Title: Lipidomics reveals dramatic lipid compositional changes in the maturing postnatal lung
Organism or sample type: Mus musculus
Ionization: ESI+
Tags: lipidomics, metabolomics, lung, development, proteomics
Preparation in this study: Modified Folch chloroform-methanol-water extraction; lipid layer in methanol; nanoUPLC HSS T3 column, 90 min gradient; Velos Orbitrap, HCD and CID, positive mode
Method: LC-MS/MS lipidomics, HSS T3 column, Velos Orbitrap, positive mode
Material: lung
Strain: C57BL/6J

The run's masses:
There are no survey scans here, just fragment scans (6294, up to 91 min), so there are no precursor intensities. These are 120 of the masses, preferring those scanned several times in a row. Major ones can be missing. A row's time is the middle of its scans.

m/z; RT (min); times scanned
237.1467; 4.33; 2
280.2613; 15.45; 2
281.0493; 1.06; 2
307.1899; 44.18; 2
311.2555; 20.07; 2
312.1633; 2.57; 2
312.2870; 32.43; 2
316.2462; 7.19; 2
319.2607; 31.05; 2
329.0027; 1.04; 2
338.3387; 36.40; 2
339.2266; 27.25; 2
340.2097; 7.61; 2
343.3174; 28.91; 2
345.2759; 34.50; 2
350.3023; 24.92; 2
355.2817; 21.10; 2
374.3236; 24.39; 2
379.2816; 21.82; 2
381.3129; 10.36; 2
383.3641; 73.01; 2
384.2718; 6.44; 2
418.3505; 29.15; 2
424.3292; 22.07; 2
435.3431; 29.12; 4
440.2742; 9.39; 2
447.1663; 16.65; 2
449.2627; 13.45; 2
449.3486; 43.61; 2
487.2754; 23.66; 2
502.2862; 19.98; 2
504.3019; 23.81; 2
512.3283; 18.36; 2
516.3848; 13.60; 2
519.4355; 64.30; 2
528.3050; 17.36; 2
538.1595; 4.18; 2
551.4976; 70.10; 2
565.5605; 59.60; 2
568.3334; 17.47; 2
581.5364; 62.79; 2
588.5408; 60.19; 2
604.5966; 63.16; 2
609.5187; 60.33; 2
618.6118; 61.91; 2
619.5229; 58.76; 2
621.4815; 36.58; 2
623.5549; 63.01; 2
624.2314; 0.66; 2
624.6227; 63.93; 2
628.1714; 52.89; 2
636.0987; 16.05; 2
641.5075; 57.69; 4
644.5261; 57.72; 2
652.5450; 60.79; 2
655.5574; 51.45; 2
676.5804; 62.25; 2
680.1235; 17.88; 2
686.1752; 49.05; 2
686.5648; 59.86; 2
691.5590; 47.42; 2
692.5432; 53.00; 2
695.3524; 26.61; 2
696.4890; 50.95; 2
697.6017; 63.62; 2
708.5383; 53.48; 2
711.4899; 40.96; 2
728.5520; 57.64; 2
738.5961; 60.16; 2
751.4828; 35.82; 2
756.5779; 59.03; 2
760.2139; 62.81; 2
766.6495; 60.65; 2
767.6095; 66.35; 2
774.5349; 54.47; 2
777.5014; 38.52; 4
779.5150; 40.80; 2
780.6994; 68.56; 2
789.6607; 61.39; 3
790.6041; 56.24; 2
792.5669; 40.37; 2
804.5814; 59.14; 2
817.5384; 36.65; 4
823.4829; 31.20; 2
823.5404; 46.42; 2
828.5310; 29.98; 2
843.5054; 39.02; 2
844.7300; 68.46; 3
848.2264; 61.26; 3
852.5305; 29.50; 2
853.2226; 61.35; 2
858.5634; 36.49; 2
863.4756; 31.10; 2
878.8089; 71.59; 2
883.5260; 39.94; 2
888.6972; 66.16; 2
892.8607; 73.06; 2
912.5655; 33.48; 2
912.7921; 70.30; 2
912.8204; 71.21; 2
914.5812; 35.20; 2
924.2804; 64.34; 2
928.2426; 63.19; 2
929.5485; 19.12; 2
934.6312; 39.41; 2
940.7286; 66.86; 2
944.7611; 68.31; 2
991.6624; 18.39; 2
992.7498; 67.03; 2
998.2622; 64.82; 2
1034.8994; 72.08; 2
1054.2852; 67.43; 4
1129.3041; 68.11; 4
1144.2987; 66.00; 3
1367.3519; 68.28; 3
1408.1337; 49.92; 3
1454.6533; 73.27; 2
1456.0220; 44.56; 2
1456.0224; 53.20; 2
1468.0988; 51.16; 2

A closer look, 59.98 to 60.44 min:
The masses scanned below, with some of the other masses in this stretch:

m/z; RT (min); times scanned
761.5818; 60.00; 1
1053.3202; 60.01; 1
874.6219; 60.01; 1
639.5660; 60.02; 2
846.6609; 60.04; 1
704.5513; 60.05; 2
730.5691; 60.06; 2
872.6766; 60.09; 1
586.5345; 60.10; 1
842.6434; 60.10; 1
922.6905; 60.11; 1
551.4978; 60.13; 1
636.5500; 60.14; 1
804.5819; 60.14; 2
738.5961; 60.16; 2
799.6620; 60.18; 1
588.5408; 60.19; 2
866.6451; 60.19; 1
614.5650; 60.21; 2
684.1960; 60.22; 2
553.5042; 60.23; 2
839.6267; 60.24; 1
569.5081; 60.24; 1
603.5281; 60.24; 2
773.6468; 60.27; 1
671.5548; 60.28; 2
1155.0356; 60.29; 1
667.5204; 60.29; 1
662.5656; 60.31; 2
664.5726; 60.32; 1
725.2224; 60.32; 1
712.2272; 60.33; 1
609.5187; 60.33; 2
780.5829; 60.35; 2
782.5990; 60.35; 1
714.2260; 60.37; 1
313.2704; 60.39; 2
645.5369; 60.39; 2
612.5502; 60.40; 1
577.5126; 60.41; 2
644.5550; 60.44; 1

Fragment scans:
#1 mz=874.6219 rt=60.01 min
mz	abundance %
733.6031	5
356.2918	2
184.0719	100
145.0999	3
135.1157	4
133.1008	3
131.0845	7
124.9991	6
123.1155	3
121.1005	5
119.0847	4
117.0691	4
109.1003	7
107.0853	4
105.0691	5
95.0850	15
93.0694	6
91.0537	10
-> Ion formula C51H89NO8P+; adduct and structure open. Class: Glycerophospholipids.
Peak assignments: 91.0537 = C7H7+; 93.0694 = C7H9+; 95.0850 = C7H11+; 105.0691 = C8H9+; 107.0853 = C8H11+; 109.1003 = C8H13+; 121.1005 = C9H13+; 124.9991 = C2H6O4P+; 131.0845 = C10H11+; 135.1157 = C10H15+; 184.0719 = C5H15NO4P+

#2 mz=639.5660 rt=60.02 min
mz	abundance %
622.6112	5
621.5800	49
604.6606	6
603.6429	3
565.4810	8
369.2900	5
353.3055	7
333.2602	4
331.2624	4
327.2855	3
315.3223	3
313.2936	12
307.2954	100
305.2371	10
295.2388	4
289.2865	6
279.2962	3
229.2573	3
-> Tentative composition C43H75O3+. This scan alone may not settle the call. Much of the strong signal is not assigned to this ion.

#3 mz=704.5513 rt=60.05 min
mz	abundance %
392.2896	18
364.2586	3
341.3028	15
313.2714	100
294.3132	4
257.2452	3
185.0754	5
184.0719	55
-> Lipid: PC O-31:1 (C39H78NO7P, [M+H]+).
Peak assignments: 184.0719 = C5H15NO4P+; 294.3132 = C20H40N+; 313.2714 = C19H37O3+; 341.3028 = C21H41O3+; 392.2896 = C20H43NO4P+

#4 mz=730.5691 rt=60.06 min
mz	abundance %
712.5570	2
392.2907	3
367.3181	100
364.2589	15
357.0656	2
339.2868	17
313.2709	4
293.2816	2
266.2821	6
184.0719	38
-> Ion formula C41H81NO7P+; adduct and structure open. Class: Glycerophospholipids.
Peak assignments: 184.0719 = C5H15NO4P+; 266.2821 = C18H36N+; 313.2709 = C19H37O3+; 339.2868 = C21H39O3+; 364.2589 = C18H39NO4P+; 367.3181 = C23H43O3+

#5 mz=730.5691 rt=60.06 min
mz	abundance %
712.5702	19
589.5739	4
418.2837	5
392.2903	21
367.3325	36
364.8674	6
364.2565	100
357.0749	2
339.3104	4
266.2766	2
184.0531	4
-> Tentative composition C41H81NO7P+. This scan alone may not settle the call. Much of the strong signal is not assigned to this ion.

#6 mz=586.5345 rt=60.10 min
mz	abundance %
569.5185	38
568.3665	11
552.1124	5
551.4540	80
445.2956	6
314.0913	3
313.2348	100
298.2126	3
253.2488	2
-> Tentative composition C35H72NO5+.

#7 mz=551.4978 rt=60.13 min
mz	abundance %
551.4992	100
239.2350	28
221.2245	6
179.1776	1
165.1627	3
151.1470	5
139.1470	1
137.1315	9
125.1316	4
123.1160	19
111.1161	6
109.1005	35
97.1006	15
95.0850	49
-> Ion formula C35H67O4+; adduct and structure open.
Peak assignments: 95.0850 = C7H11+; 97.1006 = C7H13+; 109.1005 = C8H13+; 111.1161 = C8H15+; 123.1160 = C9H15+; 125.1316 = C9H17+; 137.1315 = C10H17+; 151.1470 = C11H19+; 165.1627 = C12H21+; 221.2245 = C16H29+; 239.2350 = C16H31O+; 551.4992 = precursor

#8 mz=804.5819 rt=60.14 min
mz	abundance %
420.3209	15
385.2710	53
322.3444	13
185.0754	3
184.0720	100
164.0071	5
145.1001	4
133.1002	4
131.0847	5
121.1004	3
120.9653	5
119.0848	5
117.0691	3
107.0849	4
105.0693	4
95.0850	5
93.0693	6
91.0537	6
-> Ion formula C47H83NO7P+; adduct and structure open. Class: Glycerophospholipids.
Peak assignments: 91.0537 = C7H7+; 93.0693 = C7H9+; 95.0850 = C7H11+; 105.0693 = C8H9+; 119.0848 = C9H11+; 131.0847 = C10H11+; 184.0720 = C5H15NO4P+; 322.3444 = C22H44N+; 385.2710 = C25H37O3+; 420.3209 = C22H47NO4P+

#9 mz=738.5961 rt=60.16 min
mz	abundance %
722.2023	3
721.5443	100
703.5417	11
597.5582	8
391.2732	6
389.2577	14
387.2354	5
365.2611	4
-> Ion formula C47H80NO5+; adduct and structure open. This scan alone may not settle the call. Much of the strong signal is not assigned to this ion.

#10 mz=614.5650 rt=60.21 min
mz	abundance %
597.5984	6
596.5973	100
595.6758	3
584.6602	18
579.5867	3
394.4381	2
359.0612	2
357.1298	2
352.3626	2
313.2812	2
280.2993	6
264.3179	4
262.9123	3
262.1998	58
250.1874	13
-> Tentative composition C37H76NO5+. This scan alone may not settle the call. Much of the strong signal is not assigned to this ion.

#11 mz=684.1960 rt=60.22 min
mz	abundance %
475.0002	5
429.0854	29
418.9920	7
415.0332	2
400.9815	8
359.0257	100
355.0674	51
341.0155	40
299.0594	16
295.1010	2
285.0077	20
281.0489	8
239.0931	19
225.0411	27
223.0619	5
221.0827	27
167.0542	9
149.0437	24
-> Reads as siloxane background ion.

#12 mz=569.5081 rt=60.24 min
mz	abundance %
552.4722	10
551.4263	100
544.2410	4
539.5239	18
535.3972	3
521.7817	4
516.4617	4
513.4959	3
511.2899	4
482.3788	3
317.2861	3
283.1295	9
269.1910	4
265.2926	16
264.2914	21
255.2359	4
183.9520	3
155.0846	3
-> Tentative composition C35H69O5+. This scan alone may not settle the call. Much of the strong signal is not assigned to this ion.

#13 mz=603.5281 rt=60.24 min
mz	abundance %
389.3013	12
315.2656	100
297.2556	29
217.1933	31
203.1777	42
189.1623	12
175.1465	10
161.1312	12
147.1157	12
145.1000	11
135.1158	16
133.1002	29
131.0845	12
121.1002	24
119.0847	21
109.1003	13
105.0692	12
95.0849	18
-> Ion formula C39H71O4+; adduct and structure open. Class: Glycerolipids.
Peak assignments: 95.0849 = C7H11+; 105.0692 = C8H9+; 109.1003 = C8H13+; 119.0847 = C9H11+; 121.1002 = C9H13+; 131.0845 = C10H11+; 133.1002 = C10H13+; 135.1158 = C10H15+; 145.1000 = C11H13+; 147.1157 = C11H15+; 161.1312 = C12H17+; 175.1465 = C13H19+; 189.1623 = C14H21+; 203.1777 = C15H23+; 217.1933 = C16H25+; 297.2556 = C22H33+; 315.2656 = C22H35O+; 389.3013 = C25H41O3+

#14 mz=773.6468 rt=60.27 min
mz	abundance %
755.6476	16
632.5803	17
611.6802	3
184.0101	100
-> Tentative composition C44H90N2O6P+.

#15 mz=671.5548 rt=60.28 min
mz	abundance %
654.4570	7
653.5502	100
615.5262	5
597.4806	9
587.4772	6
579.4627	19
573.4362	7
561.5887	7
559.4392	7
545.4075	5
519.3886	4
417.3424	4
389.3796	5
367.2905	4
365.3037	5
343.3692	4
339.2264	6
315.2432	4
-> Tentative composition C43H75O5+.

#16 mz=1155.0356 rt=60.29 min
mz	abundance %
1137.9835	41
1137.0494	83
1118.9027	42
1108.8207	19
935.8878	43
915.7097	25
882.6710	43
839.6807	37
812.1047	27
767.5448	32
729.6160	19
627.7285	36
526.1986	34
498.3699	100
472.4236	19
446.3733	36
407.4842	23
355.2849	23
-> Tentative composition C70H140NO10+. This ion alone may not settle the call. Much of the strong signal is not assigned to this ion.

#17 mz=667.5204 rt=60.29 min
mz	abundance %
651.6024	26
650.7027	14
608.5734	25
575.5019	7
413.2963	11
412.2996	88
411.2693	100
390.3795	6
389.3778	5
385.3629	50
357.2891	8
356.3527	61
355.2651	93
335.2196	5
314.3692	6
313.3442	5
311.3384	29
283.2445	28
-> Tentative composition C41H72NaO5+. This scan alone may not settle the call.

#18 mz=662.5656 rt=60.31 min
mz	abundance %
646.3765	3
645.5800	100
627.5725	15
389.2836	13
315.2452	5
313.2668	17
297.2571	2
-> Tentative composition C41H76NO5+. Much of the strong signal is not assigned to this ion.

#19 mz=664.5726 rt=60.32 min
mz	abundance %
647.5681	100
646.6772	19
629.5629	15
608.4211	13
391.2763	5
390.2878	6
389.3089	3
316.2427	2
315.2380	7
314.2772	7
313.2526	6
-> Tentative composition C41H76NO5+. The selected precursor is its M+2 isotope peak.

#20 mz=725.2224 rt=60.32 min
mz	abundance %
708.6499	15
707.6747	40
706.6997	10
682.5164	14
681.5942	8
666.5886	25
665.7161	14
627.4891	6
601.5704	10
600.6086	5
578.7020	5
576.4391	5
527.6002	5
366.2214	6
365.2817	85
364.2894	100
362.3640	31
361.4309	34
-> Tentative composition C33H41O18+. Much of the strong signal is not assigned to this ion.

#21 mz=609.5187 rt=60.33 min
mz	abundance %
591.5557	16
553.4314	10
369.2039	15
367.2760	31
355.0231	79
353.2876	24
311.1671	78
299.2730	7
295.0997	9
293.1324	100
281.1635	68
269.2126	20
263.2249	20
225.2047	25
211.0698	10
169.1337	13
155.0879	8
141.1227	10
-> Ion formula C41H69O3+; adduct and structure open. This ion alone may not settle the call. Much of the strong signal is not assigned to this ion.

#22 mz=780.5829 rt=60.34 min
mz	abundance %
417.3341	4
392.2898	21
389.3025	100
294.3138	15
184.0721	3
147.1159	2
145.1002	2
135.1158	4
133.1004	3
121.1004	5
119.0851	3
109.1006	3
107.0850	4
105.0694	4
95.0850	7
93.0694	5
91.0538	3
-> Ion formula C45H83NO7P+; adduct and structure open. Class: Glycerophospholipids.
Peak assignments: 93.0694 = C7H9+; 95.0850 = C7H11+; 107.0850 = C8H11+; 121.1004 = C9H13+; 294.3138 = C20H40N+; 389.3025 = C25H41O3+; 392.2898 = C20H43NO4P+; 417.3341 = C27H45O3+

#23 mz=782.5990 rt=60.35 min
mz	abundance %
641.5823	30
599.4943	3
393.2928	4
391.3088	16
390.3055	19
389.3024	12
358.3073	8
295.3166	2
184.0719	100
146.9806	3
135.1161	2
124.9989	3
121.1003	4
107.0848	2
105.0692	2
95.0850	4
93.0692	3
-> Tentative composition C45H85NO7P+. Class: Glycerophospholipids. This scan alone may not settle the call.
Peak assignments: 121.1003 = C9H13+; 184.0719 = C5H15NO4P+; 358.3073 = C24H40NO+; 389.3024 = C25H41O3+; 641.5823 = C43H77O3+ (C2H8NO4P lost)

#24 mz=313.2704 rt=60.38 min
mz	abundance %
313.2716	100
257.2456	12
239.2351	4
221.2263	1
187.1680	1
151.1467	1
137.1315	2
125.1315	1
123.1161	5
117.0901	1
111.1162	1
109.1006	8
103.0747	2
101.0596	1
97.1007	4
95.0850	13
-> Ion formula C19H37O3+; adduct and structure open. Class: Glycerolipids.
Peak assignments: 95.0850 = C7H11+; 97.1007 = C7H13+; 101.0596 = C5H9O2+; 103.0747 = C5H11O2+; 109.1006 = C8H13+; 111.1162 = C8H15+; 117.0901 = C6H13O2+ (C13H24O lost); 123.1161 = C9H15+ (C10H22O3 lost); 125.1315 = C9H17+ (C10H20O3 lost); 137.1315 = C10H17+ (C9H20O3 lost); 151.1467 = C11H19+ (C8H18O3 lost); 187.1680 = C11H23O2+ (C8H14O lost); 239.2351 = C16H31O+ (C3H6O2 lost); 257.2456 = C16H33O2+ (C3H4O lost); 313.2716 = precursor

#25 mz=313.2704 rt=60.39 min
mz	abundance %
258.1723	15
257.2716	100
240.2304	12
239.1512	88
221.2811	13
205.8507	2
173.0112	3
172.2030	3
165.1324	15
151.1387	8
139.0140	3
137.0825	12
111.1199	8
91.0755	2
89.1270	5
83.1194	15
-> Ion formula C19H37O3+; adduct and structure open. This scan alone may not settle the call. Much of the strong signal is not assigned to this ion.

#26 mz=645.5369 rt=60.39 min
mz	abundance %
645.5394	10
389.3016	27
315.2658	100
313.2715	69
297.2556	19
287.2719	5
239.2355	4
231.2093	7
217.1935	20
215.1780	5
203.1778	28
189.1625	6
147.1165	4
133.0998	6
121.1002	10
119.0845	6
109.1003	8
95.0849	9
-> Ion C41H73O5+, likely [M+H]+ of C41H72O5; structure open. Class: Glycerolipids.
Peak assignments: 95.0849 = C7H11+; 109.1003 = C8H13+; 119.0845 = C9H11+; 121.1002 = C9H13+; 133.0998 = C10H13+; 147.1165 = C11H15+; 189.1625 = C14H21+; 203.1778 = C15H23+; 215.1780 = C16H23+; 217.1935 = C16H25+; 231.2093 = C17H27+; 239.2355 = C16H31O+; 287.2719 = C21H35+; 297.2556 = C22H33+; 313.2715 = C19H37O3+; 315.2658 = C22H35O+; 389.3016 = C25H41O3+; 645.5394 = precursor

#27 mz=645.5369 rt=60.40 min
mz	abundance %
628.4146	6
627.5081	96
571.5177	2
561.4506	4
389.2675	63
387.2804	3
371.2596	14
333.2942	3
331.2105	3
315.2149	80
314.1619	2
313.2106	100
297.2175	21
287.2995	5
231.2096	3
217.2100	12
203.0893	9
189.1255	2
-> Ion formula C41H73O5+; adduct and structure open. This scan alone may not settle the call. Much of the strong signal is not assigned to this ion.

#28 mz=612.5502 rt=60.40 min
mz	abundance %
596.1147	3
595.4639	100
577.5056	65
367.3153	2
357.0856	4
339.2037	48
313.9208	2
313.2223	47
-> Tentative composition C37H74NO5+. Much of the strong signal is not assigned to this ion.

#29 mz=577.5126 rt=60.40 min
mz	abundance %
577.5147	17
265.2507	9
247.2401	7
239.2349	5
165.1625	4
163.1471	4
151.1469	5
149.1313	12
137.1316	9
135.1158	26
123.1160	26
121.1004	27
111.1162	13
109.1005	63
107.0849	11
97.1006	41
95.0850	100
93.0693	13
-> Ion C37H69O4+, likely [M+H-H2O]+ of C37H70O5; structure open. Class: Glycerolipids.
Peak assignments: 93.0693 = C7H9+; 95.0850 = C7H11+; 97.1006 = C7H13+; 107.0849 = C8H11+; 109.1005 = C8H13+; 111.1162 = C8H15+; 121.1004 = C9H13+; 123.1160 = C9H15+; 135.1158 = C10H15+; 137.1316 = C10H17+; 149.1313 = C11H17+; 151.1469 = C11H19+; 165.1625 = C12H21+; 239.2349 = C16H31O+; 247.2401 = C18H31+; 265.2507 = C18H33O+; 577.5147 = precursor

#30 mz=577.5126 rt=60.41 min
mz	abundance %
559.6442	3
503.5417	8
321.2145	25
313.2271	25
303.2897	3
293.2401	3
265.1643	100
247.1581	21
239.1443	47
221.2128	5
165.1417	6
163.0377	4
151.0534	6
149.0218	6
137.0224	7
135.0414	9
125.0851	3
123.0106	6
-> Ion formula C37H69O4+; adduct and structure open. This scan alone may not settle the call.

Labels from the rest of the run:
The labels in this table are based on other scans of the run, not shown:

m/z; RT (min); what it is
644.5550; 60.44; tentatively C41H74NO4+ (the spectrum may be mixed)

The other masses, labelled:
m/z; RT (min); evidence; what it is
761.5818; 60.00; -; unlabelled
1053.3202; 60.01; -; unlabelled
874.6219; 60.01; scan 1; C51H89NO8P+
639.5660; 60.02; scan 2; tentatively C43H75O3+ (the spectrum may be mixed)
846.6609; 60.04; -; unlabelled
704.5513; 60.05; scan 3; PC O-31:1, C39H78NO7P [M+H]+
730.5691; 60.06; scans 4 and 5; C41H81NO7P+
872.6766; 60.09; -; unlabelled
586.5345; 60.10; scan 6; tentatively C35H72NO5+
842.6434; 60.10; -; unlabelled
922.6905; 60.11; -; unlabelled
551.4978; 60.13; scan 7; C35H67O4+
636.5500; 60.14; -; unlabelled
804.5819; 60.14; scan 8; C47H83NO7P+
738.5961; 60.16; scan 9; probably C47H80NO5+ (the spectrum may be mixed)
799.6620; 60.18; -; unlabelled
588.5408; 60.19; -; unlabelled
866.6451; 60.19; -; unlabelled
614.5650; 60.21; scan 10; tentatively C37H76NO5+ (the spectrum may be mixed)
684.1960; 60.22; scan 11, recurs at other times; probably a siloxane background ion (perhaps background, or a peak's tail)
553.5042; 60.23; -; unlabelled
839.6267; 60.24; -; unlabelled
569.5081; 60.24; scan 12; tentatively C35H69O5+ (the spectrum may be mixed)
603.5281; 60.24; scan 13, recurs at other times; C39H71O4+ (perhaps background, or a peak's tail)
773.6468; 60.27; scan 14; tentatively C44H90N2O6P+
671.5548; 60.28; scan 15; tentatively C43H75O5+
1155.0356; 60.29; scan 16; tentatively C70H140NO10+ (the spectrum may be mixed)
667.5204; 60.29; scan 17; tentatively C41H72NaO5+
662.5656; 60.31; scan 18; tentatively C41H76NO5+ (the spectrum may be mixed)
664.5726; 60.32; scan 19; perhaps an isotope peak of C41H76NO5+
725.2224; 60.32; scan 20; tentatively C33H41O18+ (the spectrum may be mixed)
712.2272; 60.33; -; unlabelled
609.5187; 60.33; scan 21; probably C41H69O3+ (the spectrum may be mixed)
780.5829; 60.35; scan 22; C45H83NO7P+
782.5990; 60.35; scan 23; tentatively C45H85NO7P+
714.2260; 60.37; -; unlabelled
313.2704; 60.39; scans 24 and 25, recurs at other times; C19H37O3+ (perhaps background, or a peak's tail)
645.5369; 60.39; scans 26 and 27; probably C41H72O5 [M+H]+
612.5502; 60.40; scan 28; tentatively C37H74NO5+ (the spectrum may be mixed)
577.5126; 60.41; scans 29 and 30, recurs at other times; probably C37H70O5 [M+H-H2O]+ (perhaps background, or a peak's tail)